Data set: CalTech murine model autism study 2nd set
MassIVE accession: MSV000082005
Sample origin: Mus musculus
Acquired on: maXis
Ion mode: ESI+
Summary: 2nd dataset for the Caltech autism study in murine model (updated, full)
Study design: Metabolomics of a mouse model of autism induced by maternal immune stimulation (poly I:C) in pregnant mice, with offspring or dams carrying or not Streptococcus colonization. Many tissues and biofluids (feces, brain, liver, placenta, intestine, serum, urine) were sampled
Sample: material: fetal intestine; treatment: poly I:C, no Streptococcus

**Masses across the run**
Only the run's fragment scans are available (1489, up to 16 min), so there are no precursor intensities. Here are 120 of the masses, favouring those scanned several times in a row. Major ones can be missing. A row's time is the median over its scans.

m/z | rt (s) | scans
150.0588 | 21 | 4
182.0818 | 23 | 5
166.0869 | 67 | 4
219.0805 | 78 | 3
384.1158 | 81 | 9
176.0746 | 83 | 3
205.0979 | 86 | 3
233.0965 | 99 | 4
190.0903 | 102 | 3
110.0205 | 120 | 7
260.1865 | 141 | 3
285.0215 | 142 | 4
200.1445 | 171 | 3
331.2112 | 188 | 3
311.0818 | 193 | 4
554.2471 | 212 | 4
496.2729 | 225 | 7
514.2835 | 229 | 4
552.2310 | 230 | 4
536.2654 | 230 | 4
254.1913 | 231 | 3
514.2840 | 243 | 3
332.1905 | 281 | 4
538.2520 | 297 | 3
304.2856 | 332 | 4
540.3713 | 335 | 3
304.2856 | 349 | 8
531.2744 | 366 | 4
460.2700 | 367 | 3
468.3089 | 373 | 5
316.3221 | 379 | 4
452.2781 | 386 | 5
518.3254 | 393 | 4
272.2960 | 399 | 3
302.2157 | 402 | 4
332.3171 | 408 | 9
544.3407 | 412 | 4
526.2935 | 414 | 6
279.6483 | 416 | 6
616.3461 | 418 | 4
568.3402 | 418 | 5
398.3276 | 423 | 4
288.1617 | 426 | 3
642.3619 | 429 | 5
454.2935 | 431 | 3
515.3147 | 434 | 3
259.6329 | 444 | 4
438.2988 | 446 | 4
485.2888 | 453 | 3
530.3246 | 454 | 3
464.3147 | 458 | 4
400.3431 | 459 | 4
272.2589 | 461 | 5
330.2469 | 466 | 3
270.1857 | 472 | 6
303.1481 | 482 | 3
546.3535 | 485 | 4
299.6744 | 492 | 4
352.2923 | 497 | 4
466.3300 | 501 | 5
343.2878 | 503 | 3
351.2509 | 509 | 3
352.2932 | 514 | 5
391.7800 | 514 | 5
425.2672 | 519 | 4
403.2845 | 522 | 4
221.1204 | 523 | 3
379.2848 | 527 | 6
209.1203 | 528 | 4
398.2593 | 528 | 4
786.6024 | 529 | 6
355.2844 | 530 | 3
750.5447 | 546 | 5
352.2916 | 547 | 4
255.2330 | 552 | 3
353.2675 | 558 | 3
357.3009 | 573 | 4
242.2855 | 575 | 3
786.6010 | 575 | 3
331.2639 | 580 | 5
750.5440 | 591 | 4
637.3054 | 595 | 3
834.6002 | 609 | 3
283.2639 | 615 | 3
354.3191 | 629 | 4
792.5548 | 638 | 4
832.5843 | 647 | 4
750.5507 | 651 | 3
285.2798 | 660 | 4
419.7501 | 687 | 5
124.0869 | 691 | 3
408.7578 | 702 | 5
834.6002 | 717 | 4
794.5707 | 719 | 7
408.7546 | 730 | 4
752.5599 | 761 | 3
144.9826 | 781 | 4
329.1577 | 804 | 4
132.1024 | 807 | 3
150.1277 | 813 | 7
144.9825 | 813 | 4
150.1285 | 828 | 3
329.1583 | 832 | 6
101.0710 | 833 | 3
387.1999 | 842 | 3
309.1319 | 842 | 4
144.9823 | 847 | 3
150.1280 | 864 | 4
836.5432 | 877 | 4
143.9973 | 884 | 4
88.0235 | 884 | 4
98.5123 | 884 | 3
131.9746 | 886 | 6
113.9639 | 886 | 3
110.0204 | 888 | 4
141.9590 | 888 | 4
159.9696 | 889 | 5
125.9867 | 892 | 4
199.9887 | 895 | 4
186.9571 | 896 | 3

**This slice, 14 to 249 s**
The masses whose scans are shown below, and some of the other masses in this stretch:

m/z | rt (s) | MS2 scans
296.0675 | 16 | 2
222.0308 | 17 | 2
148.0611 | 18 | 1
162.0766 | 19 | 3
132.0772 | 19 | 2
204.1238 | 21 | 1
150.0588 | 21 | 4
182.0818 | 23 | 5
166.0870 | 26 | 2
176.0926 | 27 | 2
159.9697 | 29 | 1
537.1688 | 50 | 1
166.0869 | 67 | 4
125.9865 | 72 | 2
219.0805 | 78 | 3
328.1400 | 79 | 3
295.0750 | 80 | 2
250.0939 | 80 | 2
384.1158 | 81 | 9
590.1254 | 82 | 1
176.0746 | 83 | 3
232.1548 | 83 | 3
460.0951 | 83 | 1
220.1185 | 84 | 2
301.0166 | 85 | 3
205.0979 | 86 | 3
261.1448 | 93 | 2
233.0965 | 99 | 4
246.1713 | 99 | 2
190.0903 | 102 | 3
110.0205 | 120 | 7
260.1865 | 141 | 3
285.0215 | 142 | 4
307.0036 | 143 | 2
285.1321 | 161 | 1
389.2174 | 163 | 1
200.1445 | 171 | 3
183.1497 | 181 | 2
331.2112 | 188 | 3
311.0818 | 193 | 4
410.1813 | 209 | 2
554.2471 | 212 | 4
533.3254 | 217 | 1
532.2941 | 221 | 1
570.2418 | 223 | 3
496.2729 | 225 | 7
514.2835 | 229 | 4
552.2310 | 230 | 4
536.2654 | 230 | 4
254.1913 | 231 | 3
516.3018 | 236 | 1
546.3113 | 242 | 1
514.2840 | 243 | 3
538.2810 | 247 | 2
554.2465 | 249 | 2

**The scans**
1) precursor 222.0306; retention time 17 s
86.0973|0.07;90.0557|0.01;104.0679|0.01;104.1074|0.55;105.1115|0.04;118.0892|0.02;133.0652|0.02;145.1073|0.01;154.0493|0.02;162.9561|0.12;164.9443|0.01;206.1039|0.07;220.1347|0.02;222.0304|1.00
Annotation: Likely Phosphocholine, C[N+](C)(C)CCOP(=O)([O-])O (C5H14NO4P, [M+K]+). Confidence 0.77. Class: Organic phosphoric acids and derivatives.
Candidates for C5H14NO4P [M+K]+, with the chance of each: Phosphocholine, C[N+](C)(C)CCOP(=O)([O-])O: 0.77; other: 0.23
Peak assignments: 222.0304 precursor; 162.9561 C2H5KO4P+; 104.1074 C5H14NO+ choline; 86.0973 C5H12N+

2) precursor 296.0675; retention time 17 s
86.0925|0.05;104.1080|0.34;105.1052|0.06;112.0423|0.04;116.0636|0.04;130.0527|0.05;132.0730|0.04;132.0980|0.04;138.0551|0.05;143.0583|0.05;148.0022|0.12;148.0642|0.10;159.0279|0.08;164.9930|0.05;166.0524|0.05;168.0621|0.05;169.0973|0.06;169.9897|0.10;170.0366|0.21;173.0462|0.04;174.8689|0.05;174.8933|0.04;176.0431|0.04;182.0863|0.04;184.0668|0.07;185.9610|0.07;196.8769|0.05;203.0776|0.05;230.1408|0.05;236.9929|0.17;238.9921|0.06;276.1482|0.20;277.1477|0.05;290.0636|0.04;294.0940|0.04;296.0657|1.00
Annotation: Tentative composition C8H20KNO6P+. A better scan would help confirm this.

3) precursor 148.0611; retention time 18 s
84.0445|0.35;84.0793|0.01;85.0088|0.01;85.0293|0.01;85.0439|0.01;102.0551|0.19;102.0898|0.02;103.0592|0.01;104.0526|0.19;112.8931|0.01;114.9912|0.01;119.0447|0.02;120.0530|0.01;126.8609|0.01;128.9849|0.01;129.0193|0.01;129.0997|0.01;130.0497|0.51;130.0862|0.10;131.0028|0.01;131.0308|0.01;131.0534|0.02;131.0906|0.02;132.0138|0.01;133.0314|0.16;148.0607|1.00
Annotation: [M+H]+ of C5H9NO4; best candidate, uncertain: glutamic acid, NC(CCC(=O)O)C(=O)O. A better scan would help confirm this. Confidence 0.61.
Candidates for C5H9NO4 [M+H]+, with the chance of each: glutamic acid, NC(CCC(=O)O)C(=O)O: 0.61; other: 0.39
Peak assignments: 148.0607 precursor; 130.0497 C5H8NO3+; 102.0551 C4H8NO2+; 84.0445 C4H6NO+

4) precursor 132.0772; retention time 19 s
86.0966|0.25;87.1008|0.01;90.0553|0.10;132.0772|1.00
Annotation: Ion formula C4H10N3O2+; adduct and structure open.

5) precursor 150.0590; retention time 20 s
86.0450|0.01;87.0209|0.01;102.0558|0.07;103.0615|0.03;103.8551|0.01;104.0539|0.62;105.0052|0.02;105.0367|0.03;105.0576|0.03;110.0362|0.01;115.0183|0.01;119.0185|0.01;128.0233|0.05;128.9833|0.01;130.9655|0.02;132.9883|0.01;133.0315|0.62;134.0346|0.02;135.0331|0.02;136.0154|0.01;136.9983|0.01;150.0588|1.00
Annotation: Likely Methionine, CSCCC(N)C(=O)O (C5H11NO2S, [M+H]+). Confidence 0.78. Class: Carboxylic acids and derivatives. A better scan would help confirm this.
Candidates for C5H11NO2S [M+H]+, with the chance of each: Methionine, CSCCC(N)C(=O)O: 0.78; other: 0.22
Peak assignments: 150.0588 precursor; 133.0315 C5H9O2S+; 105.0367 C4H9OS+; 104.0539 C4H10NS+; 102.0558 C4H8NO2+

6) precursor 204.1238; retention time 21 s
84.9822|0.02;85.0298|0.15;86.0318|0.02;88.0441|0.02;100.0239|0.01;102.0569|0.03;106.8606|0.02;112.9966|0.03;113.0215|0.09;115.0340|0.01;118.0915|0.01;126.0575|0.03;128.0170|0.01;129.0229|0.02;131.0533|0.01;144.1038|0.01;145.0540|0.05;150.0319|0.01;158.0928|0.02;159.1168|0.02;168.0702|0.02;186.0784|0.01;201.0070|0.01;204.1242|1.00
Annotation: Ion formula C9H18NO4+; adduct and structure open.

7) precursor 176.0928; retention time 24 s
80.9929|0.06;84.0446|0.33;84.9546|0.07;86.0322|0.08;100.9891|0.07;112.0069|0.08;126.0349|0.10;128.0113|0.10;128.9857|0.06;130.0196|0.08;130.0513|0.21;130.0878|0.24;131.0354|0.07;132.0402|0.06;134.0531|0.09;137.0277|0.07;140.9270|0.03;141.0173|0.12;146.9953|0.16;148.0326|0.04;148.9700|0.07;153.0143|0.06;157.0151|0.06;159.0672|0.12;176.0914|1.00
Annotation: Ion formula C7H14NO4+; adduct and structure open. A better scan would help confirm this.

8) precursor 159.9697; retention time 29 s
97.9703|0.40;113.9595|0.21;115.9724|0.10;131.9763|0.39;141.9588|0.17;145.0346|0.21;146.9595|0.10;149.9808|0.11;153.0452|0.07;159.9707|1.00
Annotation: Likely inorganic or metal-containing ion. Confidence 0.65.

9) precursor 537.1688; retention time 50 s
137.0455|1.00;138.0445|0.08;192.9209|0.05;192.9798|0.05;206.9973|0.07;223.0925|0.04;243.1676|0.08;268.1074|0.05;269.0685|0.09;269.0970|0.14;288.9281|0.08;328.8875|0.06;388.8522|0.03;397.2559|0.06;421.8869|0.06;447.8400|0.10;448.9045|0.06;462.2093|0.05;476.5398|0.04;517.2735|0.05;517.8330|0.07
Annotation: Likely Inosine, O=c1nc[nH]c2c1ncn2C1OC(CO)C(O)C1O (C10H12N4O5, [2M+H]+). Confidence 0.79. Class: Purine nucleosides. This ion alone may not settle the call.
Peak assignments: 269.0685 C13H9N4O3+; 243.1676 C8H19N8O+; 223.0925 C7H15N2O6+

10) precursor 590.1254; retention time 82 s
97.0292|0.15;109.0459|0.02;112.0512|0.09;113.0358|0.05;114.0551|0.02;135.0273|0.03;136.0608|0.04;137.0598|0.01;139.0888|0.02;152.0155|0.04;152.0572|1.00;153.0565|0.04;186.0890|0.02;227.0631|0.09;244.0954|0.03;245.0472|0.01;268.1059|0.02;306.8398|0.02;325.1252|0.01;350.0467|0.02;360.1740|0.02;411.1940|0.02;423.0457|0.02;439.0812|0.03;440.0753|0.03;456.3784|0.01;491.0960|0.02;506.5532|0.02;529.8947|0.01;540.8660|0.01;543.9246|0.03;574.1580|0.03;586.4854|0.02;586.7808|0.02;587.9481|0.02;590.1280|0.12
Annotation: Ion C19H25N7O13P+, likely [M+H]+ of C19H24N7O13P; structure open. Confidence 0.89. Class: Purine nucleotides.
Candidates for C19H24N7O13P [M+H]+, with the chance of each: Nc1nc2c(ncn2C2OC(CO)C(OP(=O)(O)OCC3OC(n4ccc(=O)[nH]c4=O)C(O)C3O)C2O)c(=O)[nH]1: 0.10; N=c1nc(O)c2ncn(C3OC(COP(=O)(O)OC4C(O)C(CO)OC4n4ccc(O)nc4=O)C(O)C3O)c2[nH]1: 0.06; Nc1nc2c(ncn2C2OC(COP(=O)(O)OC3C(CO)OC(n4ccc(=O)[nH]c4=O)C3O)C(O)C2O)c(=O)[nH]1: 0.05; Nc1nc2c(ncn2C2OC(COP(=O)(O)OCC3OC(n4ccc(=O)[nH]c4=O)C(O)C3O)C(O)C2O)c(=O)[nH]1: 0.04; other: 0.75
Peak assignments: 590.1280 precursor; 152.0572 C5H6N5O+; 112.0512 C4H6N3O+; 97.0292 C5H5O2+

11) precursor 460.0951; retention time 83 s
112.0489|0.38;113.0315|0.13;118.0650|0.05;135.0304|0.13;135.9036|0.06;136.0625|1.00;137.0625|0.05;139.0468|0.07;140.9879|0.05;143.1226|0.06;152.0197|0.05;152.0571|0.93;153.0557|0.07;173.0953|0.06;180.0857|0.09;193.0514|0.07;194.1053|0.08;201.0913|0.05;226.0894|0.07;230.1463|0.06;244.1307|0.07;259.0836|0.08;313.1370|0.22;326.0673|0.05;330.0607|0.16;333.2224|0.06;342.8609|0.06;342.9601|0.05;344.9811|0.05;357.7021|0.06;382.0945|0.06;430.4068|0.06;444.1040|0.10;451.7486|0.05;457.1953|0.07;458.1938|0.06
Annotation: Small ions: 135.0304 C5H3N4O+, 118.0650 C8H8N+.

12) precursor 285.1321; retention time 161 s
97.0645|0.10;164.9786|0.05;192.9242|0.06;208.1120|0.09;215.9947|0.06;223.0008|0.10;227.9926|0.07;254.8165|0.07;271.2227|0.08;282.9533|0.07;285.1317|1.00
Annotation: Tentative composition C12H22NaO6+. This ion alone may not settle the call.

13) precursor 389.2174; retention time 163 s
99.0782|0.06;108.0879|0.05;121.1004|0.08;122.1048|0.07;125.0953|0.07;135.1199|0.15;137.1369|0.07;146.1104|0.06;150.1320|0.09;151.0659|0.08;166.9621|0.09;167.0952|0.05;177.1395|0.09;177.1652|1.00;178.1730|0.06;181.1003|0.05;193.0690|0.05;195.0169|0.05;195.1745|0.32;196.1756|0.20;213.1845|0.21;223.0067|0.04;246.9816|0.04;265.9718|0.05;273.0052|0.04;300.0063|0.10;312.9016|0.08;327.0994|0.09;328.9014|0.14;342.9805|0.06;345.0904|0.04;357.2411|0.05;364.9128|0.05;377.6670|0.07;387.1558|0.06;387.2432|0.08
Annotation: Ion formula C19H33O8+; adduct and structure open.

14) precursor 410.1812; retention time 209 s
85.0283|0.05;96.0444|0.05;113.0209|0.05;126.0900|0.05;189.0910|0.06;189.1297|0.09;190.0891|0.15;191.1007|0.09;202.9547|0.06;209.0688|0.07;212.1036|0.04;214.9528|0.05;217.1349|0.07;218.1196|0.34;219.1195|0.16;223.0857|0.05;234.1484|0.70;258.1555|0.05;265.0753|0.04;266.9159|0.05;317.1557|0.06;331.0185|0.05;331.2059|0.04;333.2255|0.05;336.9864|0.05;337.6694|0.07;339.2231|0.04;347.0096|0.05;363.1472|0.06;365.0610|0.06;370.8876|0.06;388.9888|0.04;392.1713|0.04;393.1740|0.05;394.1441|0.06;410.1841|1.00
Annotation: Tentative composition C20H28NO8+.

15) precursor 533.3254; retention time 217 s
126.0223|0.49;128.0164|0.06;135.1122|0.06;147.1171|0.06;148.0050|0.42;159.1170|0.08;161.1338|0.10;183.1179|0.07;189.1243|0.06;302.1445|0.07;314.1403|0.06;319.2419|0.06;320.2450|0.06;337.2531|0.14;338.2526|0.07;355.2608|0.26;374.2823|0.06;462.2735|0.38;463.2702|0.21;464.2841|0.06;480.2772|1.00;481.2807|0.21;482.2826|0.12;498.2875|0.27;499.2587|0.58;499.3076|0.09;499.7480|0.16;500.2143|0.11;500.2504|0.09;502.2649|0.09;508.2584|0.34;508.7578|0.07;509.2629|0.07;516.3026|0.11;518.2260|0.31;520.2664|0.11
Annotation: Ion formula C26H49N2O7S+; adduct and structure open. This ion alone may not settle the call.

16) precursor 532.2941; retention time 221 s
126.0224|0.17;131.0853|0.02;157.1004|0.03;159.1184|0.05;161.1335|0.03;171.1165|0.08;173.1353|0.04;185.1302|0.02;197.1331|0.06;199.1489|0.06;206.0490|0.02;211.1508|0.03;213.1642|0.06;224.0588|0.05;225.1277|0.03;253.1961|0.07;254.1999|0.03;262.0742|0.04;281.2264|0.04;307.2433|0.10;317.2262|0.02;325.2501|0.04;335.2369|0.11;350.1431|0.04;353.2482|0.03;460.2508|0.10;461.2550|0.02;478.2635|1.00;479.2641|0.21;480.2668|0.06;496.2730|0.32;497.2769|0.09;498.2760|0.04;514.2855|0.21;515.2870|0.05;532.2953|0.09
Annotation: Tentatively CC(CC(O)C(=O)NCCS(=O)(=O)O)C1CCC2C3C(O)CC4CC(O)CCC4(C)C3CC(O)C12C or a related isomer (C26H45NO8S, [M+H]+). Confidence 0.51. Class: Steroids and steroid derivatives.
Candidates for C26H45NO8S [M+H]+, with the chance of each: CC(CC(O)C(=O)NCCS(=O)(=O)O)C1CCC2C3C(O)CC4CC(O)CCC4(C)C3CC(O)C12C: 0.16; CC(CC(O)C(=O)NCCS(=O)(=O)O)C1CC(O)C2C3C(O)CC4CC(O)CCC4(C)C3CCC12C: 0.03; other: 0.81
Peak assignments: 532.2953 precursor; 514.2855 C26H44NO7S+; 496.2730 C26H42NO6S+; 478.2635 C26H40NO5S+; 460.2508 C26H38NO4S+; 335.2369 C24H31O+; 307.2433 C23H31+; 253.1961 C19H25+; 224.0588 C7H14NO5S+; 213.1642 C16H21+; 199.1489 C15H19+; 197.1331 C15H17+; 171.1165 C13H15+; 126.0224 C2H8NO3S+

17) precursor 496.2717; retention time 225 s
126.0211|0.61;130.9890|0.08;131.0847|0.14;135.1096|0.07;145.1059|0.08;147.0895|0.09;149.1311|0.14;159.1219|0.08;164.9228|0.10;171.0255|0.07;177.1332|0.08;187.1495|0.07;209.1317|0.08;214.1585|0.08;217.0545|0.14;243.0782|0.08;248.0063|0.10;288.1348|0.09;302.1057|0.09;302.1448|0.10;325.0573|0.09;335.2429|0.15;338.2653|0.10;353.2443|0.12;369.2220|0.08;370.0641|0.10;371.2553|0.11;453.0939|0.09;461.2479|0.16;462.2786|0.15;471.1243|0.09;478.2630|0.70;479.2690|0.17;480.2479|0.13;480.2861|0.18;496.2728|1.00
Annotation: Appears at about the same time as scan 16, and the two masses fit one molecule, C26H45NO8S, as [M+H]+ there and [M+H-2H2O]+ here. So this ion is probably C26H42NO6S+.

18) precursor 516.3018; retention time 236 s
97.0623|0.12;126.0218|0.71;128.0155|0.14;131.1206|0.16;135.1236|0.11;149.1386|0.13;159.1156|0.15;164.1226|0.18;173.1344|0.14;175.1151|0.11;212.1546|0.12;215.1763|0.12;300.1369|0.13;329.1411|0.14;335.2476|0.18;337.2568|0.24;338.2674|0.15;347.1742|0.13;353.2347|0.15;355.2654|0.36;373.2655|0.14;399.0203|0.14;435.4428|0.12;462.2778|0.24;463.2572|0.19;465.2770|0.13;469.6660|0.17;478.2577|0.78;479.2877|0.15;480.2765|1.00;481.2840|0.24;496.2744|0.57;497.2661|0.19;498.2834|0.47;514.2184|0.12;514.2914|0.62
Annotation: Tentative composition C26H46NO7S+. A better scan would help confirm this.

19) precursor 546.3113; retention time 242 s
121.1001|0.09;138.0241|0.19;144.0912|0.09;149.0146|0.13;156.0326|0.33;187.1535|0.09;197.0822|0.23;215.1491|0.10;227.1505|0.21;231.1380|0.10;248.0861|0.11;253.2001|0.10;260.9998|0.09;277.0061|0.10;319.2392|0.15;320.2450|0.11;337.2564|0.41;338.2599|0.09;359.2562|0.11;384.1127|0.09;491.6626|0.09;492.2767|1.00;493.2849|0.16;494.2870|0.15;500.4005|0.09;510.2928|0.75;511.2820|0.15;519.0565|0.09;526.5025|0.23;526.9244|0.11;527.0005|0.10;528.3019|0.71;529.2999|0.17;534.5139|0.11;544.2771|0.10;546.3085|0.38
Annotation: Tentative composition C27H48NO8S+. Confidence 0.52. Class: Steroids and steroid derivatives.
Candidates for C27H47NO8S [M+H]+, with the chance of each: CC(CCC(=O)NC(CO)CS(=O)(=O)O)C1CCC2C3C(O)CC4CC(O)CCC4(C)C3CC(O)C12C: 0.40; other: 0.60
Peak assignments: 546.3085 precursor; 528.3019 C27H46NO7S+; 493.2849 C24H45O8S+; 337.2564 C21H37OS+; 320.2450 C16H34NO5+; 253.2001 C16H29S+; 248.0861 C14H16O2S+•; 231.1380 C15H19O2+; 197.0822 C10H13O4+; 156.0326 C3H10NO4S+

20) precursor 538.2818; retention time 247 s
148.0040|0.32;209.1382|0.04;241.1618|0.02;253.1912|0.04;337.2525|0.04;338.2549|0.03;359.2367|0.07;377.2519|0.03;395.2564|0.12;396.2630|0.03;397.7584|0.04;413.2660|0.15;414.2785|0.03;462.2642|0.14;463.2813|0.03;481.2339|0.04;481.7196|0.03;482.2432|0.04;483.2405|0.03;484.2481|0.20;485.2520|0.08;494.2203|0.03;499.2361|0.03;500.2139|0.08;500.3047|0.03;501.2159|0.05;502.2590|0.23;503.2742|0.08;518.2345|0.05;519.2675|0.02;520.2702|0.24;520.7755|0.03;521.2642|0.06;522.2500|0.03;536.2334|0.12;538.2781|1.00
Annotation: Level 3: C26H45NO7S | [M+Na]+ | Taurocholic acid or isomer | CC(CCC(=O)NCCS(=O)(=O)O)C1CCC2C3C(O)CC4CC(O)CCC4(C)C3CC(O)C12C Alternative with the same formula: (((3a,7a,14a)-3,7,14-trihydroxy-24-oxocholan-24-yl)amino)ethanesulfonic acid (CC(CCC(=O)NCCS(=O)(=O)O)C1CCC2(O)C3C(O)CC4CC(O)CCC4(C)C3CCC12C). Class: Steroids and steroid derivatives.
Peak assignments: 538.2781 precursor; 520.2702 C26H43NNaO6S+; 462.2642 C24H41NNaO4S+; 413.2660 C24H38NaO4+; 338.2549 C16H36NO6+; 337.2525 C24H33O+

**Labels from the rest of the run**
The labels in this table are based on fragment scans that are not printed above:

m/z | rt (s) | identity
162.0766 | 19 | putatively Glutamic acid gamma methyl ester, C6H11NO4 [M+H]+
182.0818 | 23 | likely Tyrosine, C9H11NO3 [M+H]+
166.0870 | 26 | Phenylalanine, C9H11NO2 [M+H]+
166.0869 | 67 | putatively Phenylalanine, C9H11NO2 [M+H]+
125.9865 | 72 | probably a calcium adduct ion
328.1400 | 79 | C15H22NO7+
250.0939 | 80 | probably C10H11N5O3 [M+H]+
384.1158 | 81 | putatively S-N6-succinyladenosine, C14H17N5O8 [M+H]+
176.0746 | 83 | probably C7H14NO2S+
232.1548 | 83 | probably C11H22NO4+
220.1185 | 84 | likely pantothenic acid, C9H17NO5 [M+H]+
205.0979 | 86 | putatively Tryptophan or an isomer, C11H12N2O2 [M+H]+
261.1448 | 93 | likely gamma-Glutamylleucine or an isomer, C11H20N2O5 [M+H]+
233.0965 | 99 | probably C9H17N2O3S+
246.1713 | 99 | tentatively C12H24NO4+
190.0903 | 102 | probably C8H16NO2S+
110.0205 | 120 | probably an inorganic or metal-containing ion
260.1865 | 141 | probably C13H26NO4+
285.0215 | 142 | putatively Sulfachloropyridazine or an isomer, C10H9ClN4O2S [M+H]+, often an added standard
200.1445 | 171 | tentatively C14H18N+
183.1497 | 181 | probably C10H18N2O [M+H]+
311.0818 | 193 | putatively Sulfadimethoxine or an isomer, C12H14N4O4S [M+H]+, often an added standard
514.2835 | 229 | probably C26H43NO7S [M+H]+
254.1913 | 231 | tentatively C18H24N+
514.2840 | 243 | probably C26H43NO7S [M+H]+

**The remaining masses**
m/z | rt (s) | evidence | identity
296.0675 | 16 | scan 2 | tentatively C8H20KNO6P+
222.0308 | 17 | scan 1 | likely Phosphocholine, C5H14NO4P [M+K]+
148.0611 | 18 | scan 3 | tentatively glutamic acid, C5H9NO4 [M+H]+
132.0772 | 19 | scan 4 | probably C4H10N3O2+
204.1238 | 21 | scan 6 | probably C9H18NO4+
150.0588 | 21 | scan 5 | likely Methionine, C5H11NO2S [M+H]+
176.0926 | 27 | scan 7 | probably C7H14NO4+
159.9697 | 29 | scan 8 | probably an inorganic or metal-containing ion
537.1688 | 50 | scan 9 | likely Inosine, C10H12N4O5 [2M+H]+
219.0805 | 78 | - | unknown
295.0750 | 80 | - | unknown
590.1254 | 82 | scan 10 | probably C19H24N7O13P [M+H]+
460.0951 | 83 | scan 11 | unknown
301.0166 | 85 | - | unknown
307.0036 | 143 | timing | probably [M+Na]+ of the molecule that gives 285.0215 (putatively Sulfachloropyridazine or an isomer), often an added standard
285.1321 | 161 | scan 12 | tentatively C12H22NaO6+
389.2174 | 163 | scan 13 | probably C19H33O8+
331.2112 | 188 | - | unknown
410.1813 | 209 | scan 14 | tentatively C20H28NO8+
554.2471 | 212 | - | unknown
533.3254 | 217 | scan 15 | probably C26H49N2O7S+
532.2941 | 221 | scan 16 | tentatively CC(CC(O)C(=O)NCCS(=O)(=O)O)C1CCC2C3C(O)CC4CC(O)CCC4(C)C3CC(O)C12C or an isomer, C26H45NO8S [M+H]+
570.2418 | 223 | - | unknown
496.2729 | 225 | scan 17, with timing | probably [M+H-2H2O]+ of the molecule that gives 532.2941 (C26H45NO8S)
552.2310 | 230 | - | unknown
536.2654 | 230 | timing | probably [M+Na]+ of the molecule that gives 514.2835 (C26H43NO7S)
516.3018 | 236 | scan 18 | tentatively C26H46NO7S+
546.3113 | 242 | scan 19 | tentatively C27H48NO8S+
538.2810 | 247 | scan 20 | tentatively Taurocholic acid or an isomer, C26H45NO7S [M+Na]+
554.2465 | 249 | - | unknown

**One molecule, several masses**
- At 142 s, 2 masses probably come from one molecule, putatively Sulfachloropyridazine or an isomer (C10H9ClN4O2S), often an added standard: 285.0215 [M+H]+ and 307.0036 [M+Na]+.
- At 221 s, 2 masses probably come from one molecule, tentatively CC(CC(O)C(=O)NCCS(=O)(=O)O)C1CCC2C3C(O)CC4CC(O)CCC4(C)C3CC(O)C12C or an isomer (C26H45NO8S): 532.2941 [M+H]+ and 496.2729 [M+H-2H2O]+.
- At 229 s, 2 masses probably come from one molecule, C26H43NO7S: 514.2835 [M+H]+ and 536.2654 [M+Na]+.